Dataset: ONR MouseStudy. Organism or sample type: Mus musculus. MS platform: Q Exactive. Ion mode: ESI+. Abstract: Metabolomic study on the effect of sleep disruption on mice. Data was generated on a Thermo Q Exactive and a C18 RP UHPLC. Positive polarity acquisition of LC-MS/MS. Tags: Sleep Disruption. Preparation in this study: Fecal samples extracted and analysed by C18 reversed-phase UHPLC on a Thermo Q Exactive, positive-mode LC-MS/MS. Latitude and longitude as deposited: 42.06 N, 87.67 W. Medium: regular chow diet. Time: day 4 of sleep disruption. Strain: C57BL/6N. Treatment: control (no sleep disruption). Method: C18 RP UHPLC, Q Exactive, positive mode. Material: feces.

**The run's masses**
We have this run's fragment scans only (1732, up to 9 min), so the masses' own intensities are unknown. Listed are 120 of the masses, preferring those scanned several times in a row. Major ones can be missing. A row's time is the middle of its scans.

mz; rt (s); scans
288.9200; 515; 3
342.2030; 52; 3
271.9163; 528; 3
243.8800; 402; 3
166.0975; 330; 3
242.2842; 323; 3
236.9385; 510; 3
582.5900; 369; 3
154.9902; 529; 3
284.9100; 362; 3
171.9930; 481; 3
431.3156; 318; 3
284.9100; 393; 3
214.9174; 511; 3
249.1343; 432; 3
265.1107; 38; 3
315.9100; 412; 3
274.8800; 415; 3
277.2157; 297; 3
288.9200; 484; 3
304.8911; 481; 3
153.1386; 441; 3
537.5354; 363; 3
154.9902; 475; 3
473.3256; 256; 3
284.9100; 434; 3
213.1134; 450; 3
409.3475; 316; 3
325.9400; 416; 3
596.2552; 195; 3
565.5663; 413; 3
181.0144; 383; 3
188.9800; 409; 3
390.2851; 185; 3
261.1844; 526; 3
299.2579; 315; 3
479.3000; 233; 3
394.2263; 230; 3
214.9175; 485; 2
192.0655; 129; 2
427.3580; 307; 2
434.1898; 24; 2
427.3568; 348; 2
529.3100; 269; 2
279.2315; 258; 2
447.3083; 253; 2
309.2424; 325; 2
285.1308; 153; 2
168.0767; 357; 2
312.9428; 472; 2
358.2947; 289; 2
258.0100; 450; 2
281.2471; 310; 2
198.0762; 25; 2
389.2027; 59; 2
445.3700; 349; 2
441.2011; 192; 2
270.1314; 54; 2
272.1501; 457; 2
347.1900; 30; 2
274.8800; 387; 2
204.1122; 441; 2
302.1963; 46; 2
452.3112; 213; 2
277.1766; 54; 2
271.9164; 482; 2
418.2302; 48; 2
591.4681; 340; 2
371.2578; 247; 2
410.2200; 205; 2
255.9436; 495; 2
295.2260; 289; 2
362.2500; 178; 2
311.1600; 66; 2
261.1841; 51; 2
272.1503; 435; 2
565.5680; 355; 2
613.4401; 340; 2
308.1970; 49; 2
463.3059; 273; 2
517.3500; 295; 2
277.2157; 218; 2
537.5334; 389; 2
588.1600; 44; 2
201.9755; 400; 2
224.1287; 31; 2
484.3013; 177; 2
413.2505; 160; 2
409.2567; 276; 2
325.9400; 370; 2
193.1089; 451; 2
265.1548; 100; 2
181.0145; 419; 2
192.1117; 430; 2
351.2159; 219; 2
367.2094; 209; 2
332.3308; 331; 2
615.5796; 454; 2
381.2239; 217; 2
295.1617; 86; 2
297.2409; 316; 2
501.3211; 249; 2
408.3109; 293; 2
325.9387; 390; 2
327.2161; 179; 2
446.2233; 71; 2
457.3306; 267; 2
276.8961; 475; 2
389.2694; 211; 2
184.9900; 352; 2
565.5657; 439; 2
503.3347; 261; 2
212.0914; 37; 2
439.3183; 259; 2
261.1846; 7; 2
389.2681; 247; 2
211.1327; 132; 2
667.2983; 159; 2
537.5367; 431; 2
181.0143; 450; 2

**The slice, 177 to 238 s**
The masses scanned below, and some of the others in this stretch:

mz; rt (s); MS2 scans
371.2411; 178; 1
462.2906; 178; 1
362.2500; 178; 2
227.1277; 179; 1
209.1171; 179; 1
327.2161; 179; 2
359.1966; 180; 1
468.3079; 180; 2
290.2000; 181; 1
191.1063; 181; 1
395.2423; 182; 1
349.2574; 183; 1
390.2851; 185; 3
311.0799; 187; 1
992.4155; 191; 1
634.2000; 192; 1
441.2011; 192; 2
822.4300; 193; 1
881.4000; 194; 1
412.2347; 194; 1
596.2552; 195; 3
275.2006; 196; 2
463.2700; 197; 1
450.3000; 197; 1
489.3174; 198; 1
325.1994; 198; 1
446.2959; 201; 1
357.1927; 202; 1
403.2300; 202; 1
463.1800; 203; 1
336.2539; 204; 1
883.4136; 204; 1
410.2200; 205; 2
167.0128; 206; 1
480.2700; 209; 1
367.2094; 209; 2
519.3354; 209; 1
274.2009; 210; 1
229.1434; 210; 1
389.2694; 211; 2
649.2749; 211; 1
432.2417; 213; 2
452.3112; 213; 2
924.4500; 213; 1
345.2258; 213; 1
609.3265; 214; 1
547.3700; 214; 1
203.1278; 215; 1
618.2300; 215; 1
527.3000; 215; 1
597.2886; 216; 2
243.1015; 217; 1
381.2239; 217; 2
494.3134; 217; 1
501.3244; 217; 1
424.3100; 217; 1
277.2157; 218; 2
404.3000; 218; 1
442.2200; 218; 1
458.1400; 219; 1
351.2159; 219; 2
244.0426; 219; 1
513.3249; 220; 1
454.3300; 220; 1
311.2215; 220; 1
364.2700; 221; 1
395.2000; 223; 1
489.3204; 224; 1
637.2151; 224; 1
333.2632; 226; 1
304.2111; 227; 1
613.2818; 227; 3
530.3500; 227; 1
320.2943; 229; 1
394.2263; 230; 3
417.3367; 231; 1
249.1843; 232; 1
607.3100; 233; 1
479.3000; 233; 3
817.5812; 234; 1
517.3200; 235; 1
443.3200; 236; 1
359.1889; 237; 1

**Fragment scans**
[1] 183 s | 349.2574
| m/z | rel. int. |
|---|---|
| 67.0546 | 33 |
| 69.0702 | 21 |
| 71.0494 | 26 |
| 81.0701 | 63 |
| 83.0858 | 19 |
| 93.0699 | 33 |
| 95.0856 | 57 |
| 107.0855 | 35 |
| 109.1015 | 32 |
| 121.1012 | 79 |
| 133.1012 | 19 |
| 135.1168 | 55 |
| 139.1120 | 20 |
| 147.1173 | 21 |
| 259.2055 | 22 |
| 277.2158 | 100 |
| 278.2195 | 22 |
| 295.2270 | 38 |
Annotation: Precursor loses 3 H2O to 295.2270. Fragments with one fitting formula: 135.1168 C10H15+, 121.1012 C9H13+, 107.0855 C8H11+, 95.0856 C7H11+, 81.0701 C6H9+.

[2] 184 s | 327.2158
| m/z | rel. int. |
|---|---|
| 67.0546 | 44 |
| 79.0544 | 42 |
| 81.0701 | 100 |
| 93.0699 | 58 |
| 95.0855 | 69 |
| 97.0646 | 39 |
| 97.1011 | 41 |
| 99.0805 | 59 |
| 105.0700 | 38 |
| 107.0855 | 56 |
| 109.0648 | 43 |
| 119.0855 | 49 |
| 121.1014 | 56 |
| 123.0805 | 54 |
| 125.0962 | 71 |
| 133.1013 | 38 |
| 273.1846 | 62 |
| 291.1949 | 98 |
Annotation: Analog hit: FA 18:2;O3 | [M+H-H2O]+ | delta +15.9949 | +O. That gives C18H31O5+. Reads as an extra oxygen (hydroxylated or oxidized form). The link is tentative.

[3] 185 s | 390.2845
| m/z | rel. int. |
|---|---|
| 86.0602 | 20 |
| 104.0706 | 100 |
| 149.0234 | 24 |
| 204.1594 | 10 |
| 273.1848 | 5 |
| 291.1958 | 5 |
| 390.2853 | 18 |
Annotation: Fragments: 149.0234 C8H5O3+, 104.0706 C4H10NO2+, 86.0602 C4H8NO+. Best formula C20H39NO6 as [M+H]+; not identified further.

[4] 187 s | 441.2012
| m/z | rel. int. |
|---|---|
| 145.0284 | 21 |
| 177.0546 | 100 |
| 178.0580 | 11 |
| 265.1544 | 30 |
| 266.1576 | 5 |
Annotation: Level 2: Diferuloyl putrescine | C24H28N2O6 | [M+H]+ | COc1cc(C=CC(=O)NCCCCNC(=O)C=Cc2ccc(O)c(OC)c2)ccc1O. Compound class: Benzenoids > Phenols.

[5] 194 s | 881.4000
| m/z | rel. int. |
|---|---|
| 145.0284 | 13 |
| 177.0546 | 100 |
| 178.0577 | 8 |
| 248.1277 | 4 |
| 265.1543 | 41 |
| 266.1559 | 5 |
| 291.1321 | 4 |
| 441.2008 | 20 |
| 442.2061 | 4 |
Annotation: Comes out with scan 4, and together they fit one molecule, C24H28N2O6, as [M+H]+ there and [2M+H]+ here. So this ion is probably C48H57N4O12+.

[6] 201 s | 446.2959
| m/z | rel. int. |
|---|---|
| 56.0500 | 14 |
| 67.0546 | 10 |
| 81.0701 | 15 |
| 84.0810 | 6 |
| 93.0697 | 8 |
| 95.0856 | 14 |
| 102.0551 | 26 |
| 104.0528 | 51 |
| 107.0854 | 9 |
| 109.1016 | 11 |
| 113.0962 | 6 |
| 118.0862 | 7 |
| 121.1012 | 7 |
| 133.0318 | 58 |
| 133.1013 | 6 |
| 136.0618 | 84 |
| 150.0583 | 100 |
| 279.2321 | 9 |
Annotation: Likely formula C23H43NO5S ([M+H]+, ion C23H44NO5S+). (p = 0.91) Likely class: Carboxylic acids and derivatives.

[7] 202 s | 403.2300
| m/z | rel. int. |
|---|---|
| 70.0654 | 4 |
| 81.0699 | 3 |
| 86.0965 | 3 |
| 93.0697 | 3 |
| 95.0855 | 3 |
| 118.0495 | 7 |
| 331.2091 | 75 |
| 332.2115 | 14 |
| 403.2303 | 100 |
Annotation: Peaks explained: 331.2091 C15H32NaO6+, 95.0855 C7H11+, 81.0699 C6H9+. Likely formula C18H36O8 ([M+Na]+, ion C18H36NaO8+). (p = 0.92) Likely class: Carboxylic acids and derivatives.

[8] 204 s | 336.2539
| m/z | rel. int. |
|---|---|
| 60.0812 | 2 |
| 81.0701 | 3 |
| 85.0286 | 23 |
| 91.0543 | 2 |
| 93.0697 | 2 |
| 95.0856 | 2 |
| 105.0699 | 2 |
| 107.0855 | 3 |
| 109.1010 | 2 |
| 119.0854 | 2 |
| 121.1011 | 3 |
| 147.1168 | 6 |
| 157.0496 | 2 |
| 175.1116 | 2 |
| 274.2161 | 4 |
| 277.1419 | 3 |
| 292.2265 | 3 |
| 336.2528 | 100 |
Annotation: Ion formula C20H34NO3+; adduct and structure open. (p = 1.00)

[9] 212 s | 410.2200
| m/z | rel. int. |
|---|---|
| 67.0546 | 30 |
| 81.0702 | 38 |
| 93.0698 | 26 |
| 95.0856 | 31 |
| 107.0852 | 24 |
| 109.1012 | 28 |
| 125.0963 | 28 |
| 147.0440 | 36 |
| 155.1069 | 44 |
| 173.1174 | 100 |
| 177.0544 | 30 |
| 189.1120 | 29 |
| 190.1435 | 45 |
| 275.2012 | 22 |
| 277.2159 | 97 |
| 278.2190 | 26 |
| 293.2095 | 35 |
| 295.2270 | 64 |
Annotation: Ion formula C18H36NO7S+; adduct and structure open. (p = 0.90)

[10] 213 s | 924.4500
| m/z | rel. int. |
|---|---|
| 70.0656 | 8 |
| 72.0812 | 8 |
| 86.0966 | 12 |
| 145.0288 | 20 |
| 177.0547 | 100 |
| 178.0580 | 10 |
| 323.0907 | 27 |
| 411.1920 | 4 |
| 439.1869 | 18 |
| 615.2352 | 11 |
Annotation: Fragments with one fitting formula: 86.0966 C5H12N+, 72.0812 C4H10N+, 70.0656 C4H8N+.

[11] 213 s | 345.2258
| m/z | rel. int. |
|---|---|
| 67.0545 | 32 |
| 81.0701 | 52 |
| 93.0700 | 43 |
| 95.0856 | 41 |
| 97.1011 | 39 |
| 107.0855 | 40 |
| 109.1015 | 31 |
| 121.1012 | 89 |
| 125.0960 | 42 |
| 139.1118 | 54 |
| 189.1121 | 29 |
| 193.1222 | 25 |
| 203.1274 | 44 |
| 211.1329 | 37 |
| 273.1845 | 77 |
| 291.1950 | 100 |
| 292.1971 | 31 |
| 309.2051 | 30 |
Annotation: Likely formula C18H32O6 ([M+H]+, ion C18H33O6+). (p = 0.98).
Chance of each structure for C18H32O6 [M+H]+: delta14-9-PhytoF, CCC(O)C=CC(O)C1CC(O)C(CCCCCCCC(=O)O)O1 (13%) | FA 18:2+4O, CCC(O)C1CC(O)C(C=CC(O)CCCCCCCC(=O)O)O1 (8%) | delta10-13-PhytoF, CCC1OC(C(O)C=CC(O)CCCCCCCC(=O)O)CC1O (6%) | delta14-10-PhytoF, CCC(O)C=CC1OC(C(O)CCCCCCCC(=O)O)CC1O (4%) | something else (69%)

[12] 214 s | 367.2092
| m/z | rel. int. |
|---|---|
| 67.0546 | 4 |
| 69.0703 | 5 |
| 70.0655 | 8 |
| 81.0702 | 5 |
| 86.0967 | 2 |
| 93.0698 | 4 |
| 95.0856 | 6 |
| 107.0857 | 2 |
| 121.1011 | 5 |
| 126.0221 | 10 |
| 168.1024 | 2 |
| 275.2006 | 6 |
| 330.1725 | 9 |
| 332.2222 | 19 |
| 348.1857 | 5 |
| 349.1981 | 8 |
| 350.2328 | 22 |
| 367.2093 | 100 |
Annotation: Elutes with scan 11, and together they fit one molecule, C18H32O6, as [M+H]+ there and [M+Na]+ here. Without that clue: Precursor loses H2O to 349.1981. Fragments with one fitting formula: 121.1011 C9H13+, 95.0856 C7H11+, 81.0702 C6H9+, 70.0655 C4H8N+, 69.0703 C5H9+. Possible markers: 70.0655 (proline immonium).

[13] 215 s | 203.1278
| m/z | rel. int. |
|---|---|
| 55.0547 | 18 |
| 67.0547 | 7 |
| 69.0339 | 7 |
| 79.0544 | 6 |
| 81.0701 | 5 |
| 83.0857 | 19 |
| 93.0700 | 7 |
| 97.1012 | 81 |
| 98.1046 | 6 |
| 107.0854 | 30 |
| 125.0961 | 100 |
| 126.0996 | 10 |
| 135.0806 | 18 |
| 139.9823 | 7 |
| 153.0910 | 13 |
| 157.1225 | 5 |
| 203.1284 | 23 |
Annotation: Ion formula C10H19O4+; adduct and structure open. (p = 1.00)

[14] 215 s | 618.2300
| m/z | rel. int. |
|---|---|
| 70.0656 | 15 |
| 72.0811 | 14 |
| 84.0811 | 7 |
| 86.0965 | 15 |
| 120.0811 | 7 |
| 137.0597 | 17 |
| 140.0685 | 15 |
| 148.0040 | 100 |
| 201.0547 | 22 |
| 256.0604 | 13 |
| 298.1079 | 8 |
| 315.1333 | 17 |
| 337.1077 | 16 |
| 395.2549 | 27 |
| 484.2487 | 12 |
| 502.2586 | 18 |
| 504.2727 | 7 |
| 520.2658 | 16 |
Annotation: Fragments with one fitting formula: 120.0811 C8H10N+, 86.0965 C5H12N+, 84.0811 C5H10N+, 72.0811 C4H10N+, 70.0656 C4H8N+. Possible markers: 86.0965 (leucine or isoleucine immonium).

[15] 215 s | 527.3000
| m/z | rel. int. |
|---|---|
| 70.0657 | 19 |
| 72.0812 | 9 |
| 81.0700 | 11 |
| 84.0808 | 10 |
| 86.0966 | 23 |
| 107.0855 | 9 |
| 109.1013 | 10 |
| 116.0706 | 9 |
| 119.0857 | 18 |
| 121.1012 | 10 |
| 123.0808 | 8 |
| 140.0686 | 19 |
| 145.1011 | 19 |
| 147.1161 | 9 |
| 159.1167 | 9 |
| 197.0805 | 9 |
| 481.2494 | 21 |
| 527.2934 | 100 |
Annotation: Fragments with one fitting formula: 145.1011 C11H13+, 119.0857 C9H11+, 86.0966 C5H12N+, 81.0700 C6H9+, 70.0657 C4H8N+. Possible markers: 86.0966 (leucine or isoleucine immonium), 70.0657 (proline immonium).

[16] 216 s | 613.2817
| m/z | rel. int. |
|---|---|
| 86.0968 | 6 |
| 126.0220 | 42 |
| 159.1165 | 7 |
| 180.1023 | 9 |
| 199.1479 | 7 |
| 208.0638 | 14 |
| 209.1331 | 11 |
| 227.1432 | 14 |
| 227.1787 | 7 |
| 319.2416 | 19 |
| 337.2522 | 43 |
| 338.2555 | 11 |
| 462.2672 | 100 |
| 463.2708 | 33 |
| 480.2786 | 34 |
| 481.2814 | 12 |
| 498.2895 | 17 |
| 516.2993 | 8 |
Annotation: [M+NH4]+ of C26H45NO10S2; a weak lead is 3-Sulfocholyltaurine, CC(CCC(=O)NCCS(=O)(=O)O)C1CCC2C3C(O)CC4CC(OS(=O)(=O)O)CCC4(C)C3CC(O)C12C or something close to it. (p = 0.52). Likely class: Steroids and steroid derivatives.
Chance of each structure for C26H45NO10S2 [M+NH4]+: 3-Sulfocholyltaurine, CC(CCC(=O)NCCS(=O)(=O)O)C1CCC2C3C(O)CC4CC(OS(=O)(=O)O)CCC4(C)C3CC(O)C12C (28%) | CC(CCC(=O)NCCS(=O)(=O)O)C1CCC2C3C(OS(=O)(=O)O)CC4CC(O)CCC4(C)C3CC(O)C12C (14%) | CC(CCC(=O)NCCS(=O)(=O)O)C1CCC2C3C(O)CC4CC(O)CCC4(C)C3CC(OS(=O)(=O)O)C12C (in silico) (3%) | something else (55%)

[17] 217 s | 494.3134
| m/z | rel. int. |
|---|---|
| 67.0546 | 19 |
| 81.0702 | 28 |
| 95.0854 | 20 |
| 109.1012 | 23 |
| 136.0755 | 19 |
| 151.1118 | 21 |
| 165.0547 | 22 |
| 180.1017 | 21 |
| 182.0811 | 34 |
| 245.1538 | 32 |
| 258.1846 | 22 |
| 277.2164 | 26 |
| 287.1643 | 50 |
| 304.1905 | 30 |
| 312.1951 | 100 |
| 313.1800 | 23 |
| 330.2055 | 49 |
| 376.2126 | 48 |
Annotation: Likely formula C27H43NO7 ([M+H]+, ion C27H44NO7+). A better scan would help confirm this. (p = 0.75)

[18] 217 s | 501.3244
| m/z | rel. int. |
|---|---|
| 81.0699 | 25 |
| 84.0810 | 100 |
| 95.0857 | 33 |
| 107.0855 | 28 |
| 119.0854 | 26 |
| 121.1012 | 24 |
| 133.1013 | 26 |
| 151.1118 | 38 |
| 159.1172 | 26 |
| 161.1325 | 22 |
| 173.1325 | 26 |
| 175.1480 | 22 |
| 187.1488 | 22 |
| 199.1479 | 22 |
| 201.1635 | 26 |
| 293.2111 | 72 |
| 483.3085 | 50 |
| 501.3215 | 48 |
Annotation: Fragments with one fitting formula: 173.1325 C13H17+, 159.1172 C12H15+, 107.0855 C8H11+, 95.0857 C7H11+, 84.0810 C5H10N+. Possible markers: 84.0810 (lysine or pipecolate immonium).

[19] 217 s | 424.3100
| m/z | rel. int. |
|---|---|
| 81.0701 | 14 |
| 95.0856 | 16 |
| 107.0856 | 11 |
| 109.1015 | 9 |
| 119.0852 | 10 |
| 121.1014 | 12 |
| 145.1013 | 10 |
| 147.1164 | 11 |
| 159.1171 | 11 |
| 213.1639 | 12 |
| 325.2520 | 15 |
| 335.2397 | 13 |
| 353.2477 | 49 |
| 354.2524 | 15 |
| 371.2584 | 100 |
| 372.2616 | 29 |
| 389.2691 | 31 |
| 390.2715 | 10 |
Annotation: Fragments with one fitting formula: 159.1171 C12H15+, 121.1014 C9H13+, 107.0856 C8H11+, 95.0856 C7H11+, 81.0701 C6H9+.

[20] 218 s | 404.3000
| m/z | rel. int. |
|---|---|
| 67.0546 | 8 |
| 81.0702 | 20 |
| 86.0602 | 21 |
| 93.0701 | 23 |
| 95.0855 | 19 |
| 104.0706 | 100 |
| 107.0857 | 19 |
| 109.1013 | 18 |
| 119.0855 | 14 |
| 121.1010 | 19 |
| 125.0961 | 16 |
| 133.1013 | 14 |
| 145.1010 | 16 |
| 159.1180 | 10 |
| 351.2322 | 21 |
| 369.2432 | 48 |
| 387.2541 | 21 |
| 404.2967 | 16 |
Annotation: Best ion formula, uncertain: C21H42NO6+. A better scan would help confirm this. (p = 0.72)

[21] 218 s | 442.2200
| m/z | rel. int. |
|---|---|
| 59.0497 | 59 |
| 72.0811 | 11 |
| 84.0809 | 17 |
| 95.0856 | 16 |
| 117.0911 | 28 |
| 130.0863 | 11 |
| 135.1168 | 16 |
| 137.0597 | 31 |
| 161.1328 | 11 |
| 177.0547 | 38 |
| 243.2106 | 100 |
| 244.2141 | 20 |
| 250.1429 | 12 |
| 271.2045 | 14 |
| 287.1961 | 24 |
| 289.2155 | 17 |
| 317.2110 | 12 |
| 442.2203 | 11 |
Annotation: Fragments with one fitting formula: 135.1168 C10H15+, 95.0856 C7H11+, 84.0809 C5H10N+, 72.0811 C4H10N+, 59.0497 C3H7O+. Possible markers: 84.0809 (lysine or pipecolate immonium).

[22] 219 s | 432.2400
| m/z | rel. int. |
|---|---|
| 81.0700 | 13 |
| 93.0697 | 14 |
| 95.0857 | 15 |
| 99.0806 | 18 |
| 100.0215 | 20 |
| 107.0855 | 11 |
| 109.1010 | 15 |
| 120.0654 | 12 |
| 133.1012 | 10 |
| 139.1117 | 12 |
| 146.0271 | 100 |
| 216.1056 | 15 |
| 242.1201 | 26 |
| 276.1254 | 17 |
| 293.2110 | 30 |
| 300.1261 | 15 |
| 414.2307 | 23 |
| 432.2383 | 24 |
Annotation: Precursor loses H2O to 414.2307. Best ion formula, uncertain: C21H38NO6S+. A better scan would help confirm this. (p = 0.71)

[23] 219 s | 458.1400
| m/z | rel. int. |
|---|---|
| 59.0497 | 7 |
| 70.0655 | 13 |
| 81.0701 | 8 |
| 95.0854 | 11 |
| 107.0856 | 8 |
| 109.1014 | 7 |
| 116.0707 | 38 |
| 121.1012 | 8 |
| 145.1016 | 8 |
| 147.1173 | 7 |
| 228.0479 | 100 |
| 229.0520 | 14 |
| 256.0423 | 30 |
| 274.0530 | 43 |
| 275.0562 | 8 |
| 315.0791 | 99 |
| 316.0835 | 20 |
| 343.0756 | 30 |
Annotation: Fragments with one fitting formula: 121.1012 C9H13+, 116.0707 C5H10NO2+, 95.0854 C7H11+, 81.0701 C6H9+, 70.0655 C4H8N+. Tentative formulas, best first: C18H24N3O11+ 0.34.

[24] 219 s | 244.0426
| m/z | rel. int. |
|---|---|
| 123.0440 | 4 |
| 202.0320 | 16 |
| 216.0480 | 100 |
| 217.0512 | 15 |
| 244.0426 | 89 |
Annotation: Precursor loses CO to 216.0480, C2H2O to 202.0320. Likely formula C13H9NO2S ([M+H]+, ion C13H10NO2S+). (p = 0.72)

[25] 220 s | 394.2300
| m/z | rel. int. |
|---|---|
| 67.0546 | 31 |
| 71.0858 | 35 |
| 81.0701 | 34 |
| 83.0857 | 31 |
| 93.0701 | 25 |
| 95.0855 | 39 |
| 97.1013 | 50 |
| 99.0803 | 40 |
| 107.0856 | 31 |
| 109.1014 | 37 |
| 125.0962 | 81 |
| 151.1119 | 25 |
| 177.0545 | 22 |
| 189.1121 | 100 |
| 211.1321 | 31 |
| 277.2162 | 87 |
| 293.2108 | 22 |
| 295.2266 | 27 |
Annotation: Fragments with one fitting formula: 109.1014 C8H13+, 97.1013 C7H13+, 95.0855 C7H11+, 81.0701 C6H9+, 71.0858 C5H11+.

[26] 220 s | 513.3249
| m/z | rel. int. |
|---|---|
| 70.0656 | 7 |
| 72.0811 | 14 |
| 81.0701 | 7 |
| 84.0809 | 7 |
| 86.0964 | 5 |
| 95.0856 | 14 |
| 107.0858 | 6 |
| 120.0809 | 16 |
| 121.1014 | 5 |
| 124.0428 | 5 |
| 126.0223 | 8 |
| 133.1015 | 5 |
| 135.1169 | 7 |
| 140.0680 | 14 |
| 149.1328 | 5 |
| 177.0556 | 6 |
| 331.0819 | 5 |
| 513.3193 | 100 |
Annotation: Fragments with one fitting formula: 120.0809 C8H10N+, 95.0856 C7H11+, 84.0809 C5H10N+, 81.0701 C6H9+, 72.0811 C4H10N+. Possible markers: 120.0809 (phenylalanine immonium), 84.0809 (lysine or pipecolate immonium).

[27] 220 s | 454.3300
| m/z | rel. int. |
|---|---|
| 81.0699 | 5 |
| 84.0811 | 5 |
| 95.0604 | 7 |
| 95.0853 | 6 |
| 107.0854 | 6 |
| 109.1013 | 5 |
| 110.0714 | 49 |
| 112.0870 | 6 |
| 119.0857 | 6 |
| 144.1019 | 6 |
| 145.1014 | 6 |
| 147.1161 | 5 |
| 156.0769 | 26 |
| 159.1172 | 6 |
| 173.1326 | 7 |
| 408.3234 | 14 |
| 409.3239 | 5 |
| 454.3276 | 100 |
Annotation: Precursor loses CH2O2 to 408.3234. Fragments with one fitting formula: 173.1326 C13H17+, 159.1172 C12H15+, 145.1014 C11H13+, 107.0854 C8H11+, 95.0604 C5H7N2+. Tentative formulas, best first: C24H44N3O5+ 0.40.

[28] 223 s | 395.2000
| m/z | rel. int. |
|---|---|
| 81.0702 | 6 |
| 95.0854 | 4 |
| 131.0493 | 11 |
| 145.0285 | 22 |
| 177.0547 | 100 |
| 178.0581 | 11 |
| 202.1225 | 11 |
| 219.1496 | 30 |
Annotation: Fragments with one fitting formula: 81.0702 C6H9+. Tentative formulas, best first: C20H31N2O4S+ 0.21.

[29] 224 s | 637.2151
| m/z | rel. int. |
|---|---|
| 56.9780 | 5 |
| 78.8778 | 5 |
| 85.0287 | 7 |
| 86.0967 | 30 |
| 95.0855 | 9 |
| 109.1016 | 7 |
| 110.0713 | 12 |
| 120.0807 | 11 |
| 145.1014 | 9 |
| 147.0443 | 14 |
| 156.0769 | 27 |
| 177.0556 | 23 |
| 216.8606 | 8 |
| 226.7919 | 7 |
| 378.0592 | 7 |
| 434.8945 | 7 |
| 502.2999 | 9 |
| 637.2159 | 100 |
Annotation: Fragments with one fitting formula: 145.1014 C11H13+, 120.0807 C8H10N+, 109.1016 C8H13+, 95.0855 C7H11+, 86.0967 C5H12N+. Possible markers: 120.0807 (phenylalanine immonium), 86.0967 (leucine or isoleucine immonium).

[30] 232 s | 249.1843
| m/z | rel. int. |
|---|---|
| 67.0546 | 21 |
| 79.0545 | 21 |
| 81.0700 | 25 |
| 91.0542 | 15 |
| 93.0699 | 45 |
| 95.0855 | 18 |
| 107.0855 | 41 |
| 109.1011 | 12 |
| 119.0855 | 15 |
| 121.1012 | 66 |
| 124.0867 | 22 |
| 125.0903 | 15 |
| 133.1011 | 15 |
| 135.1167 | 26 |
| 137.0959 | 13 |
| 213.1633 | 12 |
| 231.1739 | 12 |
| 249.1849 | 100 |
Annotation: Ion formula C16H25O2+; adduct and structure open. (p = 1.00)

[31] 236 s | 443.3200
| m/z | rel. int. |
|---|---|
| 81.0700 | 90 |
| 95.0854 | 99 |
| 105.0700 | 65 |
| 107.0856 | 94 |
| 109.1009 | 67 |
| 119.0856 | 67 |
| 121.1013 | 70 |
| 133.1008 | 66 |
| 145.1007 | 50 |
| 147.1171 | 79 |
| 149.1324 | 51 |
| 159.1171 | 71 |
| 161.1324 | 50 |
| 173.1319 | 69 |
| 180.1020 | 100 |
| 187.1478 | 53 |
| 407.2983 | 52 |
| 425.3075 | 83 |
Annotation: Precursor loses 2 H2O to 407.2983. Fragments with one fitting formula: 159.1171 C12H15+, 147.1171 C11H15+, 107.0856 C8H11+, 95.0854 C7H11+, 81.0700 C6H9+.

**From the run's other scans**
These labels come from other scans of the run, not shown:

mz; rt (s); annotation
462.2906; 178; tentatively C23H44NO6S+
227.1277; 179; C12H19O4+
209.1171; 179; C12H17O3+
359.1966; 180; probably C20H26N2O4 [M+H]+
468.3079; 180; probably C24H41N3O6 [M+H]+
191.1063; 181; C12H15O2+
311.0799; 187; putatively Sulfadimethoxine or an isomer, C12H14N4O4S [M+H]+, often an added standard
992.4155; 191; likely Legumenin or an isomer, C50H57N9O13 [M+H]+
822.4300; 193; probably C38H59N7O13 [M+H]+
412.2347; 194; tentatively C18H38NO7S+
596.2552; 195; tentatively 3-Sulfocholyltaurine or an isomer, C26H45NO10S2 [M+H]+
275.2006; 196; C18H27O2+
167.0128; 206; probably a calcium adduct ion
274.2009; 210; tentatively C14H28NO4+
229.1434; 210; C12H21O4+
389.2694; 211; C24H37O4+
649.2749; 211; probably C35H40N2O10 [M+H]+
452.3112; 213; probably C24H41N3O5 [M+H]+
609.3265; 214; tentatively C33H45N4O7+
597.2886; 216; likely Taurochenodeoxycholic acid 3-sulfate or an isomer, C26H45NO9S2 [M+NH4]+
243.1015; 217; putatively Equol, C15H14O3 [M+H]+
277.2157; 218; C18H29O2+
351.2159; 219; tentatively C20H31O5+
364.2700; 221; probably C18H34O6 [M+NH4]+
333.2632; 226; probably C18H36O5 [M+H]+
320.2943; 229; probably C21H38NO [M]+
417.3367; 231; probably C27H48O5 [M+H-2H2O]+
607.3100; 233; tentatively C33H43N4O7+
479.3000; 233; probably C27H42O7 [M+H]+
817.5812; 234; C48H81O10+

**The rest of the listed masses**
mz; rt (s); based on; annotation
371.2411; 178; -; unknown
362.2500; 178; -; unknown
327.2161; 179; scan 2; C18H31O5+
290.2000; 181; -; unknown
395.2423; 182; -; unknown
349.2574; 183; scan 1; unknown
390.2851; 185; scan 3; probably C20H39NO6 [M+H]+
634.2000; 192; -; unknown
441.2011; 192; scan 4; putatively Diferuloyl putrescine, C24H28N2O6 [M+H]+
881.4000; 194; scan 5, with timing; probably [2M+H]+ of the molecule that gives 441.2011 (putatively Diferuloyl putrescine)
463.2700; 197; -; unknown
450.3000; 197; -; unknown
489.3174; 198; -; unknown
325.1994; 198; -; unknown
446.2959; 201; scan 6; probably C23H43NO5S [M+H]+
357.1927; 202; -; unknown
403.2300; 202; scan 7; probably C18H36O8 [M+Na]+
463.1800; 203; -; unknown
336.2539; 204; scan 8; C20H34NO3+
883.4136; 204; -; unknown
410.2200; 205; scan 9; C18H36NO7S+
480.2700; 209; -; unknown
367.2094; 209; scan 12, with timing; probably [M+Na]+ of the molecule that gives 345.2258 (C18H32O6)
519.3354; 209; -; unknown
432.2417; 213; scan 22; tentatively C21H38NO6S+
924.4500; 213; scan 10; unknown
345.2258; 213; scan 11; probably C18H32O6 [M+H]+
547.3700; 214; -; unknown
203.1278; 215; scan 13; C10H19O4+
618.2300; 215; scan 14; unknown
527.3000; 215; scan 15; unknown
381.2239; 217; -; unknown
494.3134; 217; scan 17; probably C27H43NO7 [M+H]+
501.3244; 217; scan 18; unknown
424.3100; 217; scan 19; unknown
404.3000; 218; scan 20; tentatively C21H42NO6+
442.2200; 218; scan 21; unknown
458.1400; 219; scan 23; unknown
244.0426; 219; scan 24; probably C13H9NO2S [M+H]+
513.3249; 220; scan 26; unknown
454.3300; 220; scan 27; unknown
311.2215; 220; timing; probably [M+H-2H2O]+ of the molecule that gives 364.2700 (C18H34O6)
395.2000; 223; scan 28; unknown
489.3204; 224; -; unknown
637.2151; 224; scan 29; unknown
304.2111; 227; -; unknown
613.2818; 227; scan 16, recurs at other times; tentatively 3-Sulfocholyltaurine or an isomer, C26H45NO10S2 [M+NH4]+ (perhaps background, or a peak's tail)
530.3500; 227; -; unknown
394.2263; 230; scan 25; unknown
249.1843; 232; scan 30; C16H25O2+
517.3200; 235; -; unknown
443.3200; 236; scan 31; unknown
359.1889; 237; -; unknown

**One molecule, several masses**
- At 192 s, 2 masses probably come from one molecule, putatively Diferuloyl putrescine (C24H28N2O6): 441.2011 [M+H]+ and 881.4000 [2M+H]+.
- At 213 s, 2 masses probably come from one molecule, C18H32O6: 345.2258 [M+H]+ and 367.2094 [M+Na]+.
- At 221 s, 2 masses probably come from one molecule, C18H34O6: 364.2700 [M+NH4]+ and 311.2215 [M+H-2H2O]+.